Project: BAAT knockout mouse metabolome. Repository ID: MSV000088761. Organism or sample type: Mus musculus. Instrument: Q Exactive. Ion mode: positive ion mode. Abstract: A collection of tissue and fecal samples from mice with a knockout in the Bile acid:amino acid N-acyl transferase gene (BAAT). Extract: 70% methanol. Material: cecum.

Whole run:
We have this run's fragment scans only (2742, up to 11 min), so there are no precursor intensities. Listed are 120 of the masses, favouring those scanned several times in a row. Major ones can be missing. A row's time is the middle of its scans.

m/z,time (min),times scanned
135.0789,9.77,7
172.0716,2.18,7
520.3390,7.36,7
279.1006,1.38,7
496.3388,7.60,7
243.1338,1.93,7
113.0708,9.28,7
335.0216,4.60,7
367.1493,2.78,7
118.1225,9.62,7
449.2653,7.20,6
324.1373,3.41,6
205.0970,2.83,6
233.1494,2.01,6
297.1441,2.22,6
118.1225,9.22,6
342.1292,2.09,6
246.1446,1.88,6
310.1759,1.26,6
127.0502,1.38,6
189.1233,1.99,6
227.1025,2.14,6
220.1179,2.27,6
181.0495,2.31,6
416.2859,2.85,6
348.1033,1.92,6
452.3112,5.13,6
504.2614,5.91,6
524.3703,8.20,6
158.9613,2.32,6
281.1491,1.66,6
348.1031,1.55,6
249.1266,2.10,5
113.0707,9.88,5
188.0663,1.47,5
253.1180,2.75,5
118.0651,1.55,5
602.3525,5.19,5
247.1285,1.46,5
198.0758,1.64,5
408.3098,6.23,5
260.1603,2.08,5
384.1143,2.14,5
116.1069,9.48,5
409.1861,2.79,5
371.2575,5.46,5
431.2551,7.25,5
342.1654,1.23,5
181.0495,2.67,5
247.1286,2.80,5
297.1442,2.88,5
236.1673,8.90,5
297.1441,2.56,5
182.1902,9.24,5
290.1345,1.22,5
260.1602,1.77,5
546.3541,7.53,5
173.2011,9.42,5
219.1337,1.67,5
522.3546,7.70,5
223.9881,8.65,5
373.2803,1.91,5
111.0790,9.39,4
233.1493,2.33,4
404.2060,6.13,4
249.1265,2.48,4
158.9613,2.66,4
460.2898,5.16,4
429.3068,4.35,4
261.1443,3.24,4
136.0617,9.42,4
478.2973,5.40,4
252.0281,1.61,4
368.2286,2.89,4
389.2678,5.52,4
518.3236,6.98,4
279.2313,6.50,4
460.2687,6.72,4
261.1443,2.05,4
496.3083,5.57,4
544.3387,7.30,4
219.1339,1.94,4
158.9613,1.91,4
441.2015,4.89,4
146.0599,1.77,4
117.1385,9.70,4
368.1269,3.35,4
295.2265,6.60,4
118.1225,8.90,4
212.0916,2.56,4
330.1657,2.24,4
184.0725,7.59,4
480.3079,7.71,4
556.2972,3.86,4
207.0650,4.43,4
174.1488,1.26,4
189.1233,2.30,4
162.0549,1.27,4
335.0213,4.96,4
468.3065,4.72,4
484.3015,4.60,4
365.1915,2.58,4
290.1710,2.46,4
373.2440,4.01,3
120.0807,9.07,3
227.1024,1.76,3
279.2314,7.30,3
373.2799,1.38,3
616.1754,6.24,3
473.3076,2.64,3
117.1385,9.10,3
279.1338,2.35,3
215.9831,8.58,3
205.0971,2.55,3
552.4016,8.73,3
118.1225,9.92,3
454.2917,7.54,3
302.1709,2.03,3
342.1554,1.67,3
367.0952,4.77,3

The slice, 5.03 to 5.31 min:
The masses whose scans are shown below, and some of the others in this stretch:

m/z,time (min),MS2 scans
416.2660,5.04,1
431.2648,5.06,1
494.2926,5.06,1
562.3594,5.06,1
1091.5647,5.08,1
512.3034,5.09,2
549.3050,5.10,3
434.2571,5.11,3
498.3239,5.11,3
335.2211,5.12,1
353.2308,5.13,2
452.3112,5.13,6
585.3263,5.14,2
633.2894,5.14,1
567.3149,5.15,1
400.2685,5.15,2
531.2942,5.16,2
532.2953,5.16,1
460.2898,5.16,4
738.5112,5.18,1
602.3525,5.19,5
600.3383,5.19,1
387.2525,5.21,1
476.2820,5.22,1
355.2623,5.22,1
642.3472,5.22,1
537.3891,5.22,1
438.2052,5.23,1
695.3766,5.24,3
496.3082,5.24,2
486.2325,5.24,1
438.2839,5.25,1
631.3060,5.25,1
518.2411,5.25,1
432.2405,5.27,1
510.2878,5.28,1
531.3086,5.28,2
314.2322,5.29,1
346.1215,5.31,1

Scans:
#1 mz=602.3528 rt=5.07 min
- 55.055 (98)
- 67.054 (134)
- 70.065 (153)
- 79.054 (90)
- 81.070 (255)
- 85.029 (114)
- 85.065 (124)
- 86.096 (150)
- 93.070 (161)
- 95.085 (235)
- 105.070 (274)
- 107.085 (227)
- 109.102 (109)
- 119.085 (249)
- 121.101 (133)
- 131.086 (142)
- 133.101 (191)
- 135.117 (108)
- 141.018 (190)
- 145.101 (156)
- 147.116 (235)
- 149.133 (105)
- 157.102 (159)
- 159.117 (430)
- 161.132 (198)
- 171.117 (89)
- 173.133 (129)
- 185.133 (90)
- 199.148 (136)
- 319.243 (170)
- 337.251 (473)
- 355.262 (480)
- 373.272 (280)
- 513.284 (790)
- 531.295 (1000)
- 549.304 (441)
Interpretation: Tentatively choloyl-24-O-(beta-glucuronate), CC(CCC(=O)OC1OC(C(=O)O)C(O)C(O)C1O)C1CCC2C3C(O)CC4CC(O)CCC4(C)C3CC(O)C12C or a related isomer (C30H48O11, [M+NH4]+).
Chance of each structure for C30H48O11 [M+NH4]+: choloyl-24-O-(beta-glucuronate), CC(CCC(=O)OC1OC(C(=O)O)C(O)C(O)C1O)C1CCC2C3C(O)CC4CC(O)CCC4(C)C3CC(O)C12C (0.16) | Cholic acid glucuronide, CC(CCC(=O)O)C1CCC2C3C(O)CC4CC(OC5OC(C(=O)O)C(O)C(O)C5O)CCC4(C)C3CC(O)C12C (0.05) | something else (0.79)
Peaks: m/z 55.055 C4H7+ | m/z 67.054 C5H7+ | m/z 79.054 C6H7+ | m/z 81.070 C6H9+ | m/z 85.029 C4H5O2+ | m/z 85.065 C5H9O+ | m/z 93.070 C7H9+ | m/z 95.085 C7H11+ | m/z 105.070 C8H9+ | m/z 107.085 C8H11+ | m/z 109.102 C8H13+ | m/z 119.085 C9H11+ | m/z 121.101 C9H13+ | m/z 131.086 C10H11+ | m/z 133.101 C10H13+ | m/z 135.117 C10H15+ | m/z 141.018 C6H5O4+ | m/z 145.101 C11H13+ | m/z 147.116 C11H15+ | m/z 149.133 C11H17+ | m/z 157.102 C12H13+ | m/z 159.117 C12H15+ | m/z 161.132 C12H17+ | m/z 171.117 C13H15+ | m/z 173.133 C13H17+ | m/z 185.133 C14H17+ | m/z 199.148 C15H19+ | m/z 319.243 C24H31+ | m/z 373.272 C24H37O3+ | m/z 513.284 C30H41O7+ | m/z 531.295 C30H43O8+ | m/z 549.304 C30H45O9+

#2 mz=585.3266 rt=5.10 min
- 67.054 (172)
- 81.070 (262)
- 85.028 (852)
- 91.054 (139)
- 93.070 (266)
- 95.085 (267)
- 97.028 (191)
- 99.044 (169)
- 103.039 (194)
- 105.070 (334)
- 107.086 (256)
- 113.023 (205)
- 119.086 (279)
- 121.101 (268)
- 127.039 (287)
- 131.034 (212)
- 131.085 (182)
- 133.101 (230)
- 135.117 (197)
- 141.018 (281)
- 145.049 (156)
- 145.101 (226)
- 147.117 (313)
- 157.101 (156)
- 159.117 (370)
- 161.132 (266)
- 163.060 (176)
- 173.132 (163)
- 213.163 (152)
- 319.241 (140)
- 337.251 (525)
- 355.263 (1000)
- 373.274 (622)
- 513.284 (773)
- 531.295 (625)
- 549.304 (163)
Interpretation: Comes out with scan 1, and together they fit one molecule, C30H48O11, as [M+NH4]+ there and [M+H]+ here. Without that clue: [M+H]+ of C30H48O11; probably Cholic acid glucuronide, CC(CCC(=O)O)C1CCC2C3C(O)CC4CC(OC5OC(C(=O)O)C(O)C(O)C5O)CCC4(C)C3CC(O)C12C or a near isomer.
Peaks: m/z 67.054 C5H7+ | m/z 81.070 C6H9+ | m/z 85.028 C4H5O2+ | m/z 91.054 C7H7+ | m/z 93.070 C7H9+ | m/z 95.085 C7H11+ | m/z 97.028 C5H5O2+ | m/z 99.044 C5H7O2+ | m/z 103.039 C4H7O3+ | m/z 105.070 C8H9+ | m/z 107.086 C8H11+ | m/z 113.023 C5H5O3+ | m/z 119.086 C9H11+ | m/z 121.101 C9H13+ | m/z 127.039 C6H7O3+ | m/z 131.034 C5H7O4+ | m/z 131.085 C10H11+ | m/z 133.101 C10H13+ | m/z 135.117 C10H15+ | m/z 141.018 C6H5O4+ | m/z 145.049 C6H9O4+ | m/z 145.101 C11H13+ | m/z 147.117 C11H15+ | m/z 157.101 C12H13+ | m/z 159.117 C12H15+ | m/z 161.132 C12H17+ | m/z 163.060 C6H11O5+ | m/z 173.132 C13H17+ | m/z 213.163 C16H21+ | m/z 319.241 C24H31+ | m/z 355.263 C24H35O2+ | m/z 373.274 C24H37O3+ | m/z 513.284 C30H41O7+ | m/z 531.295 C30H43O8+ | m/z 549.304 C30H45O9+

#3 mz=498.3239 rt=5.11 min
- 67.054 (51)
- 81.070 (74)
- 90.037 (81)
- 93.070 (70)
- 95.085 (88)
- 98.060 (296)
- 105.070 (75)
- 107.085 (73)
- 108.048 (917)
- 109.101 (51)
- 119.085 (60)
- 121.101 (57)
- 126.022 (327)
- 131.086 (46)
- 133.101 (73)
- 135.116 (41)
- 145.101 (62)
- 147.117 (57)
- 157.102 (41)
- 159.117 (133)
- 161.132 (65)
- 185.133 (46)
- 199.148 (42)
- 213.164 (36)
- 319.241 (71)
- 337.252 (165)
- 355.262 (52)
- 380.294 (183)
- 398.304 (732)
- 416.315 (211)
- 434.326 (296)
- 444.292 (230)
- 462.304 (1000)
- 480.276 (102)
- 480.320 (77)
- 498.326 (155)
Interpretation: C27H48NO5S+; most likely C27H47NO5S as [M+H]+. No structure assigned.
Chance of each structure for C27H47NO5S [M+H]+: CC(CCC(=O)NCCS(C)=O)C1CCC2C3C(O)C(O)C4CC(O)CCC4(C)C3CCC12C (in silico) (0.17) | CC(CCC(=O)NCCS(C)=O)C1CCC2C3C(O)CC4CC(O)CCC4(C)C3CC(O)C12C (0.05) | something else (0.78)
Peaks: m/z 67.054 C5H7+ | m/z 81.070 C6H9+ | m/z 90.037 C3H8NS+ | m/z 93.070 C7H9+ | m/z 95.085 C7H11+ | m/z 98.060 C5H8NO+ | m/z 105.070 C8H9+ | m/z 107.085 C8H11+ | m/z 108.048 C3H10NOS+ | m/z 109.101 C8H13+ | m/z 119.085 C9H11+ | m/z 121.101 C9H13+ | m/z 126.022 C2H8NO3S+ | m/z 131.086 C10H11+ | m/z 133.101 C10H13+ | m/z 135.116 C10H15+ | m/z 145.101 C11H13+ | m/z 147.117 C11H15+ | m/z 157.102 C12H13+ | m/z 159.117 C12H15+ | m/z 161.132 C12H17+ | m/z 185.133 C14H17+ | m/z 199.148 C15H19+ | m/z 319.241 C24H31+ | m/z 337.252 C24H33O+ | m/z 355.262 C24H35O2+ | m/z 380.294 C26H38NO+ | m/z 398.304 C26H40NO2+ | m/z 416.315 C26H42NO3+ | m/z 434.326 C26H44NO4+ | m/z 444.292 C27H42NO2S+ | m/z 462.304 C27H44NO3S+ | m/z 498.326 C27H48NO5S+ precursor

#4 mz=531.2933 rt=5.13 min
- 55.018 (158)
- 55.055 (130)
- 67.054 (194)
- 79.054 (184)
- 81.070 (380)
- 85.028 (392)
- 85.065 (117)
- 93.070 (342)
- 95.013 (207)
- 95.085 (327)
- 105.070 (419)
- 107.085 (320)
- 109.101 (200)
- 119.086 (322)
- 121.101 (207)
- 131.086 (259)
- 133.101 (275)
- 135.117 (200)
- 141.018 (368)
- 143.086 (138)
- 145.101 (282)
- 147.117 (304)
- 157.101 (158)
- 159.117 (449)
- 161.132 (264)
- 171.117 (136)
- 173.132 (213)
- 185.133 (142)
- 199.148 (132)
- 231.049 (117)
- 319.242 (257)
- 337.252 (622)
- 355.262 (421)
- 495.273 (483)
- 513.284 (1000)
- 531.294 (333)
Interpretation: C30H43O8+; most likely C30H46O10 as [M+H-2H2O]+. No structure assigned. Class: Steroids and steroid derivatives.
Peaks: m/z 55.018 C3H3O+ | m/z 55.055 C4H7+ | m/z 67.054 C5H7+ | m/z 79.054 C6H7+ | m/z 81.070 C6H9+ | m/z 85.028 C4H5O2+ | m/z 85.065 C5H9O+ | m/z 93.070 C7H9+ | m/z 95.013 C5H3O2+ | m/z 95.085 C7H11+ | m/z 105.070 C8H9+ | m/z 107.085 C8H11+ | m/z 109.101 C8H13+ | m/z 119.086 C9H11+ | m/z 121.101 C9H13+ | m/z 131.086 C10H11+ | m/z 133.101 C10H13+ | m/z 135.117 C10H15+ | m/z 141.018 C6H5O4+ | m/z 143.086 C11H11+ | m/z 145.101 C11H13+ | m/z 147.117 C11H15+ | m/z 157.101 C12H13+ | m/z 159.117 C12H15+ | m/z 161.132 C12H17+ | m/z 171.117 C13H15+ | m/z 173.132 C13H17+ | m/z 185.133 C14H17+ | m/z 199.148 C15H19+ | m/z 231.049 C9H11O7+ | m/z 319.242 C24H31+ | m/z 337.252 C24H33O+ | m/z 355.262 C24H35O2+ | m/z 495.273 C30H39O6+ | m/z 513.284 C30H41O7+ | m/z 531.294 C30H43O8+ precursor

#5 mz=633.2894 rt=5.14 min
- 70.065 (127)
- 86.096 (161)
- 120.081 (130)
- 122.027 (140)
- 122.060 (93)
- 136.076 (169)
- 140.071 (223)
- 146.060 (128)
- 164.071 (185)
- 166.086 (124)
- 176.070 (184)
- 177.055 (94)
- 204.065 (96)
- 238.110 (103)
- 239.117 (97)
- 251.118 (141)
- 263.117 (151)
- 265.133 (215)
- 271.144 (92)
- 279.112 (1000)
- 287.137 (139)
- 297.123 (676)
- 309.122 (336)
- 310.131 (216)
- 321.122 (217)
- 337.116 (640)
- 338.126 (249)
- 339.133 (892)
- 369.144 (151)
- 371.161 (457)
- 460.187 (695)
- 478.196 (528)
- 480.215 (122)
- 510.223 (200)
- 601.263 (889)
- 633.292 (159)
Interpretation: C34H41N4O8+; most likely C34H40N4O8 as [M+H]+. No structure assigned.
Chance of each structure for C34H40N4O8 [M+H]+: C=CC1=C(C)C(Cc2[nH]c(C3c4[nH]c(CC5NC(=O)C(C)=C5CCO)c(C)c4C(=O)C3C(=O)OC)c(CCC(=O)O)c2C)NC1=O (0.45) | COC(=O)C1C(=O)c2c([nH]c(Cc3[nH]c(C=O)c(C)c3CCO)c2C)C1c1[nH]c(CC2NC(=O)C(C)=C2C)c(C)c1CCC(=O)O (in silico) (0.03) | something else (0.52)
Peaks: m/z 70.065 C4H8N+ | m/z 86.096 C5H12N+ | m/z 120.081 C8H10N+ | m/z 122.060 C7H8NO+ | m/z 136.076 C8H10NO+ | m/z 140.071 C7H10NO2+ | m/z 146.060 C9H8NO+ | m/z 164.071 C9H10NO2+ | m/z 166.086 C9H12NO2+ | m/z 176.070 C10H10NO2+ | m/z 177.055 C10H9O3+ | m/z 204.065 C11H10NO3+ | m/z 238.110 C15H14N2O+• | m/z 239.117 C15H15N2O+ | m/z 251.118 C16H15N2O+ | m/z 263.117 C17H15N2O+ | m/z 265.133 C17H17N2O+ | m/z 271.144 C16H19N2O2+ | m/z 279.112 C17H15N2O2+ | m/z 297.123 C17H17N2O3+ | m/z 309.122 C18H17N2O3+ | m/z 310.131 C18H18N2O3+• | m/z 337.116 C16H19NO7+• | m/z 338.126 C19H18N2O4+• | m/z 339.133 C19H19N2O4+ | m/z 369.144 C20H21N2O5+ | m/z 371.161 C20H23N2O5+ | m/z 460.187 C26H26N3O5+ | m/z 478.196 C26H28N3O6+ | m/z 510.223 C27H32N3O7+ | m/z 633.292 C34H41N4O8+ precursor

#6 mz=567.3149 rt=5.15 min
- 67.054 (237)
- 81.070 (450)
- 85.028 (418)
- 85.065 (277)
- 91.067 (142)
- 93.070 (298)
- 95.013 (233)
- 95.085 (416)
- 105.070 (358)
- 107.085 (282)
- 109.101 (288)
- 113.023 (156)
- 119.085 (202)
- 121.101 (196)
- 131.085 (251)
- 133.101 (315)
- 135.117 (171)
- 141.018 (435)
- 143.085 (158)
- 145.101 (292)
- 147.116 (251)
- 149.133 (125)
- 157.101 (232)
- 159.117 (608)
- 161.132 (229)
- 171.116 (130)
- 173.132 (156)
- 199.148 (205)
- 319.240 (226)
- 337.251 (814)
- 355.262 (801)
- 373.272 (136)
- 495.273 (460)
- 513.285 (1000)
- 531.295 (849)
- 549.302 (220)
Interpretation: Elutes with scan 2, and the two masses fit one molecule, C30H48O11, as [M+H]+ there and [M+H-H2O]+ here. So this ion is probably C30H47O10+.
Peaks: m/z 67.054 C5H7+ | m/z 81.070 C6H9+ | m/z 85.028 C4H5O2+ | m/z 85.065 C5H9O+ | m/z 93.070 C7H9+ | m/z 95.013 C5H3O2+ | m/z 95.085 C7H11+ | m/z 105.070 C8H9+ | m/z 107.085 C8H11+ | m/z 109.101 C8H13+ | m/z 113.023 C5H5O3+ | m/z 119.085 C9H11+ | m/z 121.101 C9H13+ | m/z 131.085 C10H11+ | m/z 133.101 C10H13+ | m/z 135.117 C10H15+ | m/z 141.018 C6H5O4+ | m/z 143.085 C11H11+ | m/z 145.101 C11H13+ | m/z 147.116 C11H15+ | m/z 149.133 C11H17+ | m/z 157.101 C12H13+ | m/z 159.117 C12H15+ | m/z 161.132 C12H17+ | m/z 171.116 C13H15+ | m/z 173.132 C13H17+ | m/z 199.148 C15H19+ | m/z 337.251 C24H33O+ | m/z 355.262 C24H35O2+ | m/z 495.273 C30H39O6+ | m/z 513.285 C30H41O7+ | m/z 531.295 C30H43O8+

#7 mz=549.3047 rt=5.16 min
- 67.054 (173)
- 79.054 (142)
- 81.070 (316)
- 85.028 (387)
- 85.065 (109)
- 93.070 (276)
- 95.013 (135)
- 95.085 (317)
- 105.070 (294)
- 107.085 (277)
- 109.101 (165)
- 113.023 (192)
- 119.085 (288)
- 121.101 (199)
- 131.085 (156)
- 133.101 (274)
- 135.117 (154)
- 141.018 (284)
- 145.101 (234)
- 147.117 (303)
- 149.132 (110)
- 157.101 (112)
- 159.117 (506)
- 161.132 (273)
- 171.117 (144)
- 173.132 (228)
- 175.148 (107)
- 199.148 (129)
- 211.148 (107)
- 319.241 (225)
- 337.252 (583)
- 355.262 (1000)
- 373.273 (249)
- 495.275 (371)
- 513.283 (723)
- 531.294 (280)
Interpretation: Elutes with scan 2, and the two masses fit one molecule, C30H48O11, as [M+H]+ there and [M+H-2H2O]+ here. That would make the ion C30H45O9+.
Peaks: m/z 67.054 C5H7+ | m/z 79.054 C6H7+ | m/z 81.070 C6H9+ | m/z 85.028 C4H5O2+ | m/z 85.065 C5H9O+ | m/z 93.070 C7H9+ | m/z 95.013 C5H3O2+ | m/z 95.085 C7H11+ | m/z 105.070 C8H9+ | m/z 107.085 C8H11+ | m/z 109.101 C8H13+ | m/z 113.023 C5H5O3+ | m/z 119.085 C9H11+ | m/z 121.101 C9H13+ | m/z 131.085 C10H11+ | m/z 133.101 C10H13+ | m/z 135.117 C10H15+ | m/z 141.018 C6H5O4+ | m/z 145.101 C11H13+ | m/z 147.117 C11H15+ | m/z 149.132 C11H17+ | m/z 157.101 C12H13+ | m/z 159.117 C12H15+ | m/z 161.132 C12H17+ | m/z 171.117 C13H15+ | m/z 173.132 C13H17+ | m/z 175.148 C13H19+ | m/z 199.148 C15H19+ | m/z 211.148 C16H19+ | m/z 319.241 C24H31+ | m/z 337.252 C24H33O+ | m/z 355.262 C24H35O2+ | m/z 373.273 C24H37O3+ | m/z 495.275 C30H39O6+ | m/z 513.283 C30H41O7+ | m/z 531.294 C30H43O8+

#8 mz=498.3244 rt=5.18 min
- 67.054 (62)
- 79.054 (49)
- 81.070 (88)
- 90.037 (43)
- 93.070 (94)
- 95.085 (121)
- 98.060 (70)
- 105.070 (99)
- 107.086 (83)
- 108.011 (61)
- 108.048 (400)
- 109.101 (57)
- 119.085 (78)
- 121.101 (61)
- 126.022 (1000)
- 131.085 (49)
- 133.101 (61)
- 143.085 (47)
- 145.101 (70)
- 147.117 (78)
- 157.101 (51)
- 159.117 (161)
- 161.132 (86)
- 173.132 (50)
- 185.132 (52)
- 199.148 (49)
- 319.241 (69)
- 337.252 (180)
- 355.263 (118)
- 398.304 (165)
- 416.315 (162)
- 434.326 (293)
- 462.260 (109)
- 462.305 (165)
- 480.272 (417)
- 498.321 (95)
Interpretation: C27H48NO5S+; most likely C27H47NO5S as [M+H]+. No structure assigned.
Chance of each structure for C27H47NO5S [M+H]+: CC(CCC(=O)NCCS(C)=O)C1CCC2C3C(O)C(O)C4CC(O)CCC4(C)C3CCC12C (in silico) (0.17) | CC(CCC(=O)NCCS(C)=O)C1CCC2C3C(O)CC4CC(O)CCC4(C)C3CC(O)C12C (0.05) | something else (0.78)
Peaks: m/z 67.054 C5H7+ | m/z 79.054 C6H7+ | m/z 81.070 C6H9+ | m/z 90.037 C3H8NS+ | m/z 93.070 C7H9+ | m/z 95.085 C7H11+ | m/z 98.060 C5H8NO+ | m/z 105.070 C8H9+ | m/z 107.086 C8H11+ | m/z 108.011 C2H6NO2S+ | m/z 108.048 C3H10NOS+ | m/z 109.101 C8H13+ | m/z 119.085 C9H11+ | m/z 121.101 C9H13+ | m/z 126.022 C2H8NO3S+ | m/z 131.085 C10H11+ | m/z 133.101 C10H13+ | m/z 143.085 C11H11+ | m/z 145.101 C11H13+ | m/z 147.117 C11H15+ | m/z 157.101 C12H13+ | m/z 159.117 C12H15+ | m/z 161.132 C12H17+ | m/z 173.132 C13H17+ | m/z 185.132 C14H17+ | m/z 199.148 C15H19+ | m/z 319.241 C24H31+ | m/z 337.252 C24H33O+ | m/z 355.263 C24H35O2+ | m/z 398.304 C26H40NO2+ | m/z 416.315 C26H42NO3+ | m/z 434.326 C26H44NO4+ | m/z 462.305 C27H44NO3S+ | m/z 498.321 C27H48NO5S+ precursor

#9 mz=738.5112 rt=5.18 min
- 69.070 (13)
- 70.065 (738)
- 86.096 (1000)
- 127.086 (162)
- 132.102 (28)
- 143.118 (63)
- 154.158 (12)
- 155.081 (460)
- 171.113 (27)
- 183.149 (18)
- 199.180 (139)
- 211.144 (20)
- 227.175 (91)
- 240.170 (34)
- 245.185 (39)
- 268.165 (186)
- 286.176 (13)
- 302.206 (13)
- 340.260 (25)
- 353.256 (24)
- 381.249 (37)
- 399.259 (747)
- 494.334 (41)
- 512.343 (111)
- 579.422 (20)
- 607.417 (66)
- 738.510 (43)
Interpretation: C37H68N7O8+; most likely C37H67N7O8 as [M+H]+. No structure assigned. Class: Carboxylic acids and derivatives.
Peaks: m/z 70.065 C4H8N+ | m/z 86.096 C5H12N+ | m/z 127.086 C6H11N2O+ | m/z 143.118 C7H15N2O+ | m/z 155.081 C7H11N2O2+ | m/z 199.180 C11H23N2O+ | m/z 227.175 C12H23N2O2+ | m/z 268.165 C13H22N3O3+ | m/z 399.259 C19H35N4O5+ | m/z 494.334 C25H44N5O5+ | m/z 512.343 C25H46N5O6+ | m/z 607.417 C31H55N6O6+ | m/z 738.510 C37H68N7O8+ precursor

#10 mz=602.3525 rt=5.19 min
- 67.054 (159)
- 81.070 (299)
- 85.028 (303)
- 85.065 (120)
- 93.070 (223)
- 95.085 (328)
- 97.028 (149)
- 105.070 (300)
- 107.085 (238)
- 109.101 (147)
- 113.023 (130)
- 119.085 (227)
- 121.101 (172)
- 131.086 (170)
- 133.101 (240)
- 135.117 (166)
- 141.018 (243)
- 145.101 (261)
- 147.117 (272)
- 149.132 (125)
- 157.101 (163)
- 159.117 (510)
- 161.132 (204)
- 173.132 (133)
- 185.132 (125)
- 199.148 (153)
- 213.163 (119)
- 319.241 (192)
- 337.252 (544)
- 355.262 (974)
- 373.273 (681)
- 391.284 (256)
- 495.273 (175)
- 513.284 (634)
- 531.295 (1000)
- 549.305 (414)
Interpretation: Appears at about the same time as scan 2, and together they fit one molecule, C30H48O11, as [M+H]+ there and [M+NH4]+ here. From this scan alone: Tentatively choloyl-24-O-(beta-glucuronate), CC(CCC(=O)OC1OC(C(=O)O)C(O)C(O)C1O)C1CCC2C3C(O)CC4CC(O)CCC4(C)C3CC(O)C12C or a related isomer (C30H48O11, [M+NH4]+).
Chance of each structure for C30H48O11 [M+NH4]+: choloyl-24-O-(beta-glucuronate), CC(CCC(=O)OC1OC(C(=O)O)C(O)C(O)C1O)C1CCC2C3C(O)CC4CC(O)CCC4(C)C3CC(O)C12C (0.16) | Cholic acid glucuronide, CC(CCC(=O)O)C1CCC2C3C(O)CC4CC(OC5OC(C(=O)O)C(O)C(O)C5O)CCC4(C)C3CC(O)C12C (0.05) | something else (0.79)
Peaks: m/z 67.054 C5H7+ | m/z 81.070 C6H9+ | m/z 85.028 C4H5O2+ | m/z 85.065 C5H9O+ | m/z 93.070 C7H9+ | m/z 95.085 C7H11+ | m/z 97.028 C5H5O2+ | m/z 105.070 C8H9+ | m/z 107.085 C8H11+ | m/z 109.101 C8H13+ | m/z 113.023 C5H5O3+ | m/z 119.085 C9H11+ | m/z 121.101 C9H13+ | m/z 131.086 C10H11+ | m/z 133.101 C10H13+ | m/z 135.117 C10H15+ | m/z 141.018 C6H5O4+ | m/z 145.101 C11H13+ | m/z 147.117 C11H15+ | m/z 149.132 C11H17+ | m/z 157.101 C12H13+ | m/z 159.117 C12H15+ | m/z 161.132 C12H17+ | m/z 173.132 C13H17+ | m/z 185.132 C14H17+ | m/z 199.148 C15H19+ | m/z 213.163 C16H21+ | m/z 319.241 C24H31+ | m/z 373.273 C24H37O3+ | m/z 391.284 C24H39O4+ | m/z 513.284 C30H41O7+ | m/z 531.295 C30H43O8+ | m/z 549.305 C30H45O9+

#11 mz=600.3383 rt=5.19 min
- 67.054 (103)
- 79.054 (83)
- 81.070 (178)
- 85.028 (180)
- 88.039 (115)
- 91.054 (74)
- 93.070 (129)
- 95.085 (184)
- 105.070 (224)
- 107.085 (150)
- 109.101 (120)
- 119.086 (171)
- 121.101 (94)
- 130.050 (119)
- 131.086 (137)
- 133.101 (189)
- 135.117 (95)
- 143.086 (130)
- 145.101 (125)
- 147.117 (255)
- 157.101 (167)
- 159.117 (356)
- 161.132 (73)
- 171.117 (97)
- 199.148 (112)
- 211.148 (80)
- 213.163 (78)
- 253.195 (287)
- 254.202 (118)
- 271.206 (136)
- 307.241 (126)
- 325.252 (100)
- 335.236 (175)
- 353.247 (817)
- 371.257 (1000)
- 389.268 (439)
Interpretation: C30H50NO11+; most likely C30H46O11 as [M+NH4]+. No structure assigned.
Peaks: m/z 67.054 C5H7+ | m/z 79.054 C6H7+ | m/z 81.070 C6H9+ | m/z 85.028 C4H5O2+ | m/z 91.054 C7H7+ | m/z 93.070 C7H9+ | m/z 95.085 C7H11+ | m/z 105.070 C8H9+ | m/z 107.085 C8H11+ | m/z 109.101 C8H13+ | m/z 119.086 C9H11+ | m/z 121.101 C9H13+ | m/z 131.086 C10H11+ | m/z 133.101 C10H13+ | m/z 135.117 C10H15+ | m/z 143.086 C11H11+ | m/z 145.101 C11H13+ | m/z 147.117 C11H15+ | m/z 157.101 C12H13+ | m/z 159.117 C12H15+ | m/z 161.132 C12H17+ | m/z 171.117 C13H15+ | m/z 199.148 C15H19+ | m/z 211.148 C16H19+ | m/z 213.163 C16H21+ | m/z 253.195 C19H25+ | m/z 254.202 C19H26+• | m/z 271.206 C19H27O+ | m/z 307.241 C23H31+ | m/z 325.252 C23H33O+ | m/z 371.257 C24H35O3+ | m/z 389.268 C24H37O4+

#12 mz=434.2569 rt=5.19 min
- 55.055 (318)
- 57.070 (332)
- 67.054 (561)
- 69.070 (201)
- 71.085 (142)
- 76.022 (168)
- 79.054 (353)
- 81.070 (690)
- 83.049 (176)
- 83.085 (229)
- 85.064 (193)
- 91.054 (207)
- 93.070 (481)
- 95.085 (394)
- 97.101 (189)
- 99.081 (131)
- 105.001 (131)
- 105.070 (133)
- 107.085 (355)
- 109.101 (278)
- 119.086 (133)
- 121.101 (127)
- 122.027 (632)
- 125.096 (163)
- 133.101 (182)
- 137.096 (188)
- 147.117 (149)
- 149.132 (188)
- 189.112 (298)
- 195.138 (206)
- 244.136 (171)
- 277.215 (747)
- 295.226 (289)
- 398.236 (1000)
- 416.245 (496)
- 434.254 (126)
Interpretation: C21H40NO6S+; most likely C21H39NO6S as [M+H]+. No structure assigned.
Peaks: m/z 55.055 C4H7+ | m/z 57.070 C4H9+ | m/z 67.054 C5H7+ | m/z 69.070 C5H9+ | m/z 71.085 C5H11+ | m/z 76.022 C2H6NS+ | m/z 79.054 C6H7+ | m/z 81.070 C6H9+ | m/z 83.049 C5H7O+ | m/z 83.085 C6H11+ | m/z 85.064 C5H9O+ | m/z 91.054 C7H7+ | m/z 93.070 C7H9+ | m/z 95.085 C7H11+ | m/z 97.101 C7H13+ | m/z 99.081 C6H11O+ | m/z 105.001 C3H5O2S+ | m/z 105.070 C8H9+ | m/z 107.085 C8H11+ | m/z 109.101 C8H13+ | m/z 119.086 C9H11+ | m/z 121.101 C9H13+ | m/z 122.027 C3H8NO2S+ | m/z 125.096 C8H13O+ | m/z 133.101 C10H13+ | m/z 137.096 C9H13O+ | m/z 147.117 C11H15+ | m/z 149.132 C11H17+ | m/z 189.112 C9H17O4+ | m/z 195.138 C12H19O2+ | m/z 244.136 C12H22NO2S+ | m/z 277.215 C18H29O2+ | m/z 295.226 C18H31O3+ | m/z 398.236 C21H36NO4S+ | m/z 416.245 C21H38NO5S+ | m/z 434.254 C21H40NO6S+ precursor

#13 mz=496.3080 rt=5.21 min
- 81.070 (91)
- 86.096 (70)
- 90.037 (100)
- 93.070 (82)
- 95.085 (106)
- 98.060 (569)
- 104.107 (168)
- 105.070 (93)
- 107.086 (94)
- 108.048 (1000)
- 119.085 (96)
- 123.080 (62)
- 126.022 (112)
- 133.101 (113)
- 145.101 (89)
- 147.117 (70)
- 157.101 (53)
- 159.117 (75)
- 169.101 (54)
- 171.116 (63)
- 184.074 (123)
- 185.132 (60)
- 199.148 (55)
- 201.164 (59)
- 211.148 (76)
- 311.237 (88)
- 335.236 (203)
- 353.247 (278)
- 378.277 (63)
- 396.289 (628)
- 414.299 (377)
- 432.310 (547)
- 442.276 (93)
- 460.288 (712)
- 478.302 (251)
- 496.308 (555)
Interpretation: C27H46NO5S+; most likely C27H45NO5S as [M+H]+. No structure assigned. Class: Steroids and steroid derivatives.
Peaks: m/z 81.070 C6H9+ | m/z 86.096 C5H12N+ | m/z 90.037 C3H8NS+ | m/z 93.070 C7H9+ | m/z 95.085 C7H11+ | m/z 98.060 C5H8NO+ | m/z 104.107 C5H14NO+ | m/z 105.070 C8H9+ | m/z 107.086 C8H11+ | m/z 108.048 C3H10NOS+ | m/z 119.085 C9H11+ | m/z 123.080 C8H11O+ | m/z 126.022 C2H8NO3S+ | m/z 133.101 C10H13+ | m/z 145.101 C11H13+ | m/z 147.117 C11H15+ | m/z 157.101 C12H13+ | m/z 159.117 C12H15+ | m/z 169.101 C13H13+ | m/z 171.116 C13H15+ | m/z 185.132 C14H17+ | m/z 199.148 C15H19+ | m/z 201.164 C15H21+ | m/z 211.148 C16H19+ | m/z 311.237 C22H31O+ | m/z 335.236 C24H31O+ | m/z 353.247 C24H33O2+ | m/z 396.289 C26H38NO2+ | m/z 414.299 C26H40NO3+ | m/z 432.310 C26H42NO4+ | m/z 442.276 C27H40NO2S+ | m/z 460.288 C27H42NO3S+ | m/z 496.308 C27H46NO5S+ precursor

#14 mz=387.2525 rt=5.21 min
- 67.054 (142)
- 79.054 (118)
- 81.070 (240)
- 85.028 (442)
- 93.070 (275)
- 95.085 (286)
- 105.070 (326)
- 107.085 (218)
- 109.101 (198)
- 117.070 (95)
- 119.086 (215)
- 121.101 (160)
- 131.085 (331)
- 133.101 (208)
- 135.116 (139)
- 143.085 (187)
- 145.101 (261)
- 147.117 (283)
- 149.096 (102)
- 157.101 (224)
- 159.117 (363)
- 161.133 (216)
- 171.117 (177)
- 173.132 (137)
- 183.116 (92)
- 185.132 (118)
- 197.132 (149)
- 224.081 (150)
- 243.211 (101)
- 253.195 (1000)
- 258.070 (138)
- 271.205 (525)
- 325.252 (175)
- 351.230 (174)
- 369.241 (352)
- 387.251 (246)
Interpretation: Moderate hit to Bufalin, CC12CCC(O)CC1CCC1C2CCC2(C)C(c3ccc(=O)oc3)CCC12O; C24H34O4 as [M+H]+. The formula is firmer than the structure.
Peaks: m/z 67.054 C5H7+ | m/z 79.054 C6H7+ | m/z 81.070 C6H9+ | m/z 93.070 C7H9+ | m/z 95.085 C7H11+ | m/z 105.070 C8H9+ | m/z 107.085 C8H11+ | m/z 109.101 C8H13+ | m/z 117.070 C9H9+ | m/z 119.086 C9H11+ | m/z 121.101 C9H13+ | m/z 131.085 C10H11+ | m/z 133.101 C10H13+ | m/z 135.116 C10H15+ | m/z 143.085 C11H11+ | m/z 145.101 C11H13+ | m/z 147.117 C11H15+ | m/z 157.101 C12H13+ | m/z 159.117 C12H15+ | m/z 161.133 C12H17+ | m/z 171.117 C13H15+ | m/z 173.132 C13H17+ | m/z 183.116 C14H15+ | m/z 185.132 C14H17+ | m/z 197.132 C15H17+ | m/z 253.195 C19H25+ | m/z 351.230 C24H31O2+ | m/z 369.241 C24H33O3+ | m/z 387.251 C24H35O4+ precursor

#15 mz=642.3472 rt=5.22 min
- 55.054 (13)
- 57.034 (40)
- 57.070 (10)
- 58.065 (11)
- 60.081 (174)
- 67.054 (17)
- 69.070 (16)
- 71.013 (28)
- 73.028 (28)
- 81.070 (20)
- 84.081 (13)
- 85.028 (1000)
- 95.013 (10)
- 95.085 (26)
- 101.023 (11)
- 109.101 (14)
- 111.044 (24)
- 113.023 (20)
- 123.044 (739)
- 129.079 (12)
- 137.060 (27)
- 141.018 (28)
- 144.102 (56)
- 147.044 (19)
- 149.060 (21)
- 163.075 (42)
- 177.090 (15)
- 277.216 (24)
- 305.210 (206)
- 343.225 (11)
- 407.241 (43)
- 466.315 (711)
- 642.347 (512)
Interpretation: C32H52NO12+; most likely C32H51NO12 as [M+H]+. No structure assigned.
Chance of each structure for C32H51NO12 [M+H]+: C[N+](C)(C)CC(CC(=O)[O-])OC(=O)CCCCCCCCCCCCc1cc(O)cc(OC2OC(C(=O)O)C(O)C(O)C2O)c1 (in silico) (0.20) | something else (0.80)
Peaks: m/z 57.034 C3H5O+ | m/z 60.081 C3H10N+ | m/z 85.028 C4H5O2+ | m/z 123.044 C7H7O2+ | m/z 144.102 C7H14NO2+ | m/z 163.075 C10H11O2+ | m/z 305.210 C19H29O3+ | m/z 407.241 C23H35O6+ | m/z 466.315 C26H44NO6+ | m/z 642.347 C32H52NO12+ precursor

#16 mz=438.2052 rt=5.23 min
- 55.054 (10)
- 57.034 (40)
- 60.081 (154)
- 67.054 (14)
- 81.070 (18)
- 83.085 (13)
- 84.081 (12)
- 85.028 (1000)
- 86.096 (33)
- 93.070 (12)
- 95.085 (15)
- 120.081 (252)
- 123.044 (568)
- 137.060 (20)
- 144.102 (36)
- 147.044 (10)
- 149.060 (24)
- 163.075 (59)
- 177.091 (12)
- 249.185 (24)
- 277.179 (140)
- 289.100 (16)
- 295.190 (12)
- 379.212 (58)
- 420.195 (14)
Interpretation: Ion formula probably C21H32N3O5S+.
Peaks: m/z 60.081 C3H10N+ | m/z 85.028 C4H5O2+ | m/z 120.081 C8H10N+ | m/z 123.044 C7H7O2+ | m/z 163.075 C10H11O2+ | m/z 277.179 C17H25O3+

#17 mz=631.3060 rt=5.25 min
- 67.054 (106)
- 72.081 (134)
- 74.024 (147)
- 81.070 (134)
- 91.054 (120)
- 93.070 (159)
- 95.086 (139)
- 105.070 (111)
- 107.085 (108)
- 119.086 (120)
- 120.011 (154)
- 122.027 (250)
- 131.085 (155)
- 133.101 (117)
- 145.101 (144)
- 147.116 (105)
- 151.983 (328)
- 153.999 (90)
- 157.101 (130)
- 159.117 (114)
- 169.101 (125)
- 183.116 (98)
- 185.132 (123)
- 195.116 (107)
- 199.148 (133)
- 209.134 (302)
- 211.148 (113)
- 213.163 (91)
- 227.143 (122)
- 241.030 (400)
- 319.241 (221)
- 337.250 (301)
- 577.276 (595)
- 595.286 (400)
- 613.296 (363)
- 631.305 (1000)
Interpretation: Neutral losses: H2O to 613.296, 2 H2O to 595.286, 3 H2O to 577.276. By mass alone: 169.101 C13H13+, 159.117 C12H15+, 157.101 C12H13+, 147.116 C11H15+, 145.101 C11H13+, 133.101 C10H13+, 131.085 C10H11+, 119.086 C9H11+, 107.085 C8H11+, 105.070 C8H9+, 95.086 C7H11+, 93.070 C7H9+, 91.054 C7H7+, 81.070 C6H9+, 74.024 C2H4NO2+, 72.081 C4H10N+, 67.054 C5H7+. Commonly read as 91.054 (benzyl or tropylium), though other structures fit.

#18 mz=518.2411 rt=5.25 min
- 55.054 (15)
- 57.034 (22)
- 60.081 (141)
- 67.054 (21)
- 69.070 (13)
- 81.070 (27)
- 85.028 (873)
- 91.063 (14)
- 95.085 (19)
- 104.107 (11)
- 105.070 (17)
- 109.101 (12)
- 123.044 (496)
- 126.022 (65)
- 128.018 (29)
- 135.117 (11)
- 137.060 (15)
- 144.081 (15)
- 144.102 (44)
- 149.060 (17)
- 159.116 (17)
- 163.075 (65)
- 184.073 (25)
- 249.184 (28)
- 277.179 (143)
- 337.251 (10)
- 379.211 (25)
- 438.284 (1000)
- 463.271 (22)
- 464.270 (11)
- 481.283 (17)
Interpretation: C24H40NO9S+; most likely C24H39NO9S as [M+H]+. No structure assigned.
Chance of each structure for C24H39NO9S [M+H]+: C[N+](C)(C)CC(CC(=O)[O-])OC(=O)CCCCCCCCCCc1cc(O)cc(OS(=O)(=O)O)c1 (in silico) (0.16) | something else (0.84)
Peaks: m/z 60.081 C3H10N+ | m/z 85.028 C4H5O2+ | m/z 123.044 C7H7O2+ | m/z 126.022 C2H8NO3S+ | m/z 144.102 C7H14NO2+ | m/z 163.075 C10H11O2+ | m/z 277.179 C17H25O3+ | m/z 438.284 C24H40NO6+

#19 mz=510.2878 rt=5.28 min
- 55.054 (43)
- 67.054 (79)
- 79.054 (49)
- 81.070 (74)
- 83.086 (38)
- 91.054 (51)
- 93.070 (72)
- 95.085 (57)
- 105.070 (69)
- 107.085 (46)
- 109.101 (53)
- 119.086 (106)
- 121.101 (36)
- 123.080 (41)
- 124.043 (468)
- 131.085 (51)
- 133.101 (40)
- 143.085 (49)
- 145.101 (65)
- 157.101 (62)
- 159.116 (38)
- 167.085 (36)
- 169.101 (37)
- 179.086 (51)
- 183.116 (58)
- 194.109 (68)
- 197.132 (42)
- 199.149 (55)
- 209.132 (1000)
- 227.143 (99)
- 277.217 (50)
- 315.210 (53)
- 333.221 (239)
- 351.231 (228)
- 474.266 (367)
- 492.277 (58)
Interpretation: Ion formula probably C27H44NO6S+.
Peaks: m/z 55.054 C4H7+ | m/z 67.054 C5H7+ | m/z 79.054 C6H7+ | m/z 81.070 C6H9+ | m/z 91.054 C7H7+ | m/z 93.070 C7H9+ | m/z 95.085 C7H11+ | m/z 105.070 C8H9+ | m/z 107.085 C8H11+ | m/z 109.101 C8H13+ | m/z 119.086 C9H11+ | m/z 123.080 C8H11O+ | m/z 124.043 C3H10NO2S+ | m/z 131.085 C10H11+ | m/z 133.101 C10H13+ | m/z 143.085 C11H11+ | m/z 145.101 C11H13+ | m/z 157.101 C12H13+ | m/z 179.086 C14H11+ | m/z 183.116 C14H15+ | m/z 197.132 C15H17+ | m/z 199.149 C15H19+ | m/z 209.132 C16H17+ | m/z 227.143 C16H19O+ | m/z 277.217 C18H29O2+ | m/z 315.210 C24H27+ | m/z 333.221 C24H29O+ | m/z 351.231 C24H31O2+ | m/z 474.266 C27H40NO4S+ | m/z 492.277 C27H42NO5S+

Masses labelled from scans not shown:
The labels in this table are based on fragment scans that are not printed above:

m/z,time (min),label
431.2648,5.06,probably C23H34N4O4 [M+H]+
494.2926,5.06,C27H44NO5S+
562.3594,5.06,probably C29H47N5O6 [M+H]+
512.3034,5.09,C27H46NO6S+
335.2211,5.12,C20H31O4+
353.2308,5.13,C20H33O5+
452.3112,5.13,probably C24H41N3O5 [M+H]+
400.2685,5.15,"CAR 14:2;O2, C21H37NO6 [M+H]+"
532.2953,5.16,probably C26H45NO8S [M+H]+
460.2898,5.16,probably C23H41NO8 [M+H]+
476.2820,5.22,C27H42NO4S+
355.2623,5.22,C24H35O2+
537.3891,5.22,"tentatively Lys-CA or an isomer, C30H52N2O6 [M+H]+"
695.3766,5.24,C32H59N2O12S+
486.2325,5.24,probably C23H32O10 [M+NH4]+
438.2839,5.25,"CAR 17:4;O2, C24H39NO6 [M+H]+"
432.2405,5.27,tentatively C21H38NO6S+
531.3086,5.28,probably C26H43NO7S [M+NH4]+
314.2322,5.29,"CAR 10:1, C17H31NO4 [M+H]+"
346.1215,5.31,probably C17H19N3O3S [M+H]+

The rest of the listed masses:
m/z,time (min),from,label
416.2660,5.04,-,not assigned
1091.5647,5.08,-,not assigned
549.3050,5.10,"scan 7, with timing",probably [M+H-2H2O]+ of the molecule that gives 585.3263 (likely Cholic acid glucuronide or an isomer)
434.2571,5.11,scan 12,probably C21H39NO6S [M+H]+
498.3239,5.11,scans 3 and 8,probably C27H47NO5S [M+H]+
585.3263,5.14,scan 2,"likely Cholic acid glucuronide or an isomer, C30H48O11 [M+H]+"
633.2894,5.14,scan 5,probably C34H40N4O8 [M+H]+
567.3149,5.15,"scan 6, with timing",probably [M+H-H2O]+ of the molecule that gives 585.3263 (likely Cholic acid glucuronide or an isomer)
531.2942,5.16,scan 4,probably C30H46O10 [M+H-2H2O]+
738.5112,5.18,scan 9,probably C37H67N7O8 [M+H]+
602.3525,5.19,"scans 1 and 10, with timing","tentatively choloyl-24-O-(beta-glucuronate) or an isomer, C30H48O11 [M+NH4]+, though it may just be [M+NH4]+ of the molecule that gives 585.3263 (likely Cholic acid glucuronide or an isomer)"
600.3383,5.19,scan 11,probably C30H46O11 [M+NH4]+
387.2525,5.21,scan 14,"tentatively Bufalin or an isomer, C24H34O4 [M+H]+"
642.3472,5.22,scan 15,probably C32H51NO12 [M+H]+
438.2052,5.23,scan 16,tentatively C21H32N3O5S+
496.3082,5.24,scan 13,probably C27H45NO5S [M+H]+
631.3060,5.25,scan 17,not assigned
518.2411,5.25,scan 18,probably C24H39NO9S [M+H]+
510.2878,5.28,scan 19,tentatively C27H44NO6S+

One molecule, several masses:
- At 5.14 min, 3 masses probably come from one molecule, likely Cholic acid glucuronide or an isomer (C30H48O11): 585.3263 [M+H]+, 567.3149 [M+H-H2O]+ and 549.3050 [M+H-2H2O]+.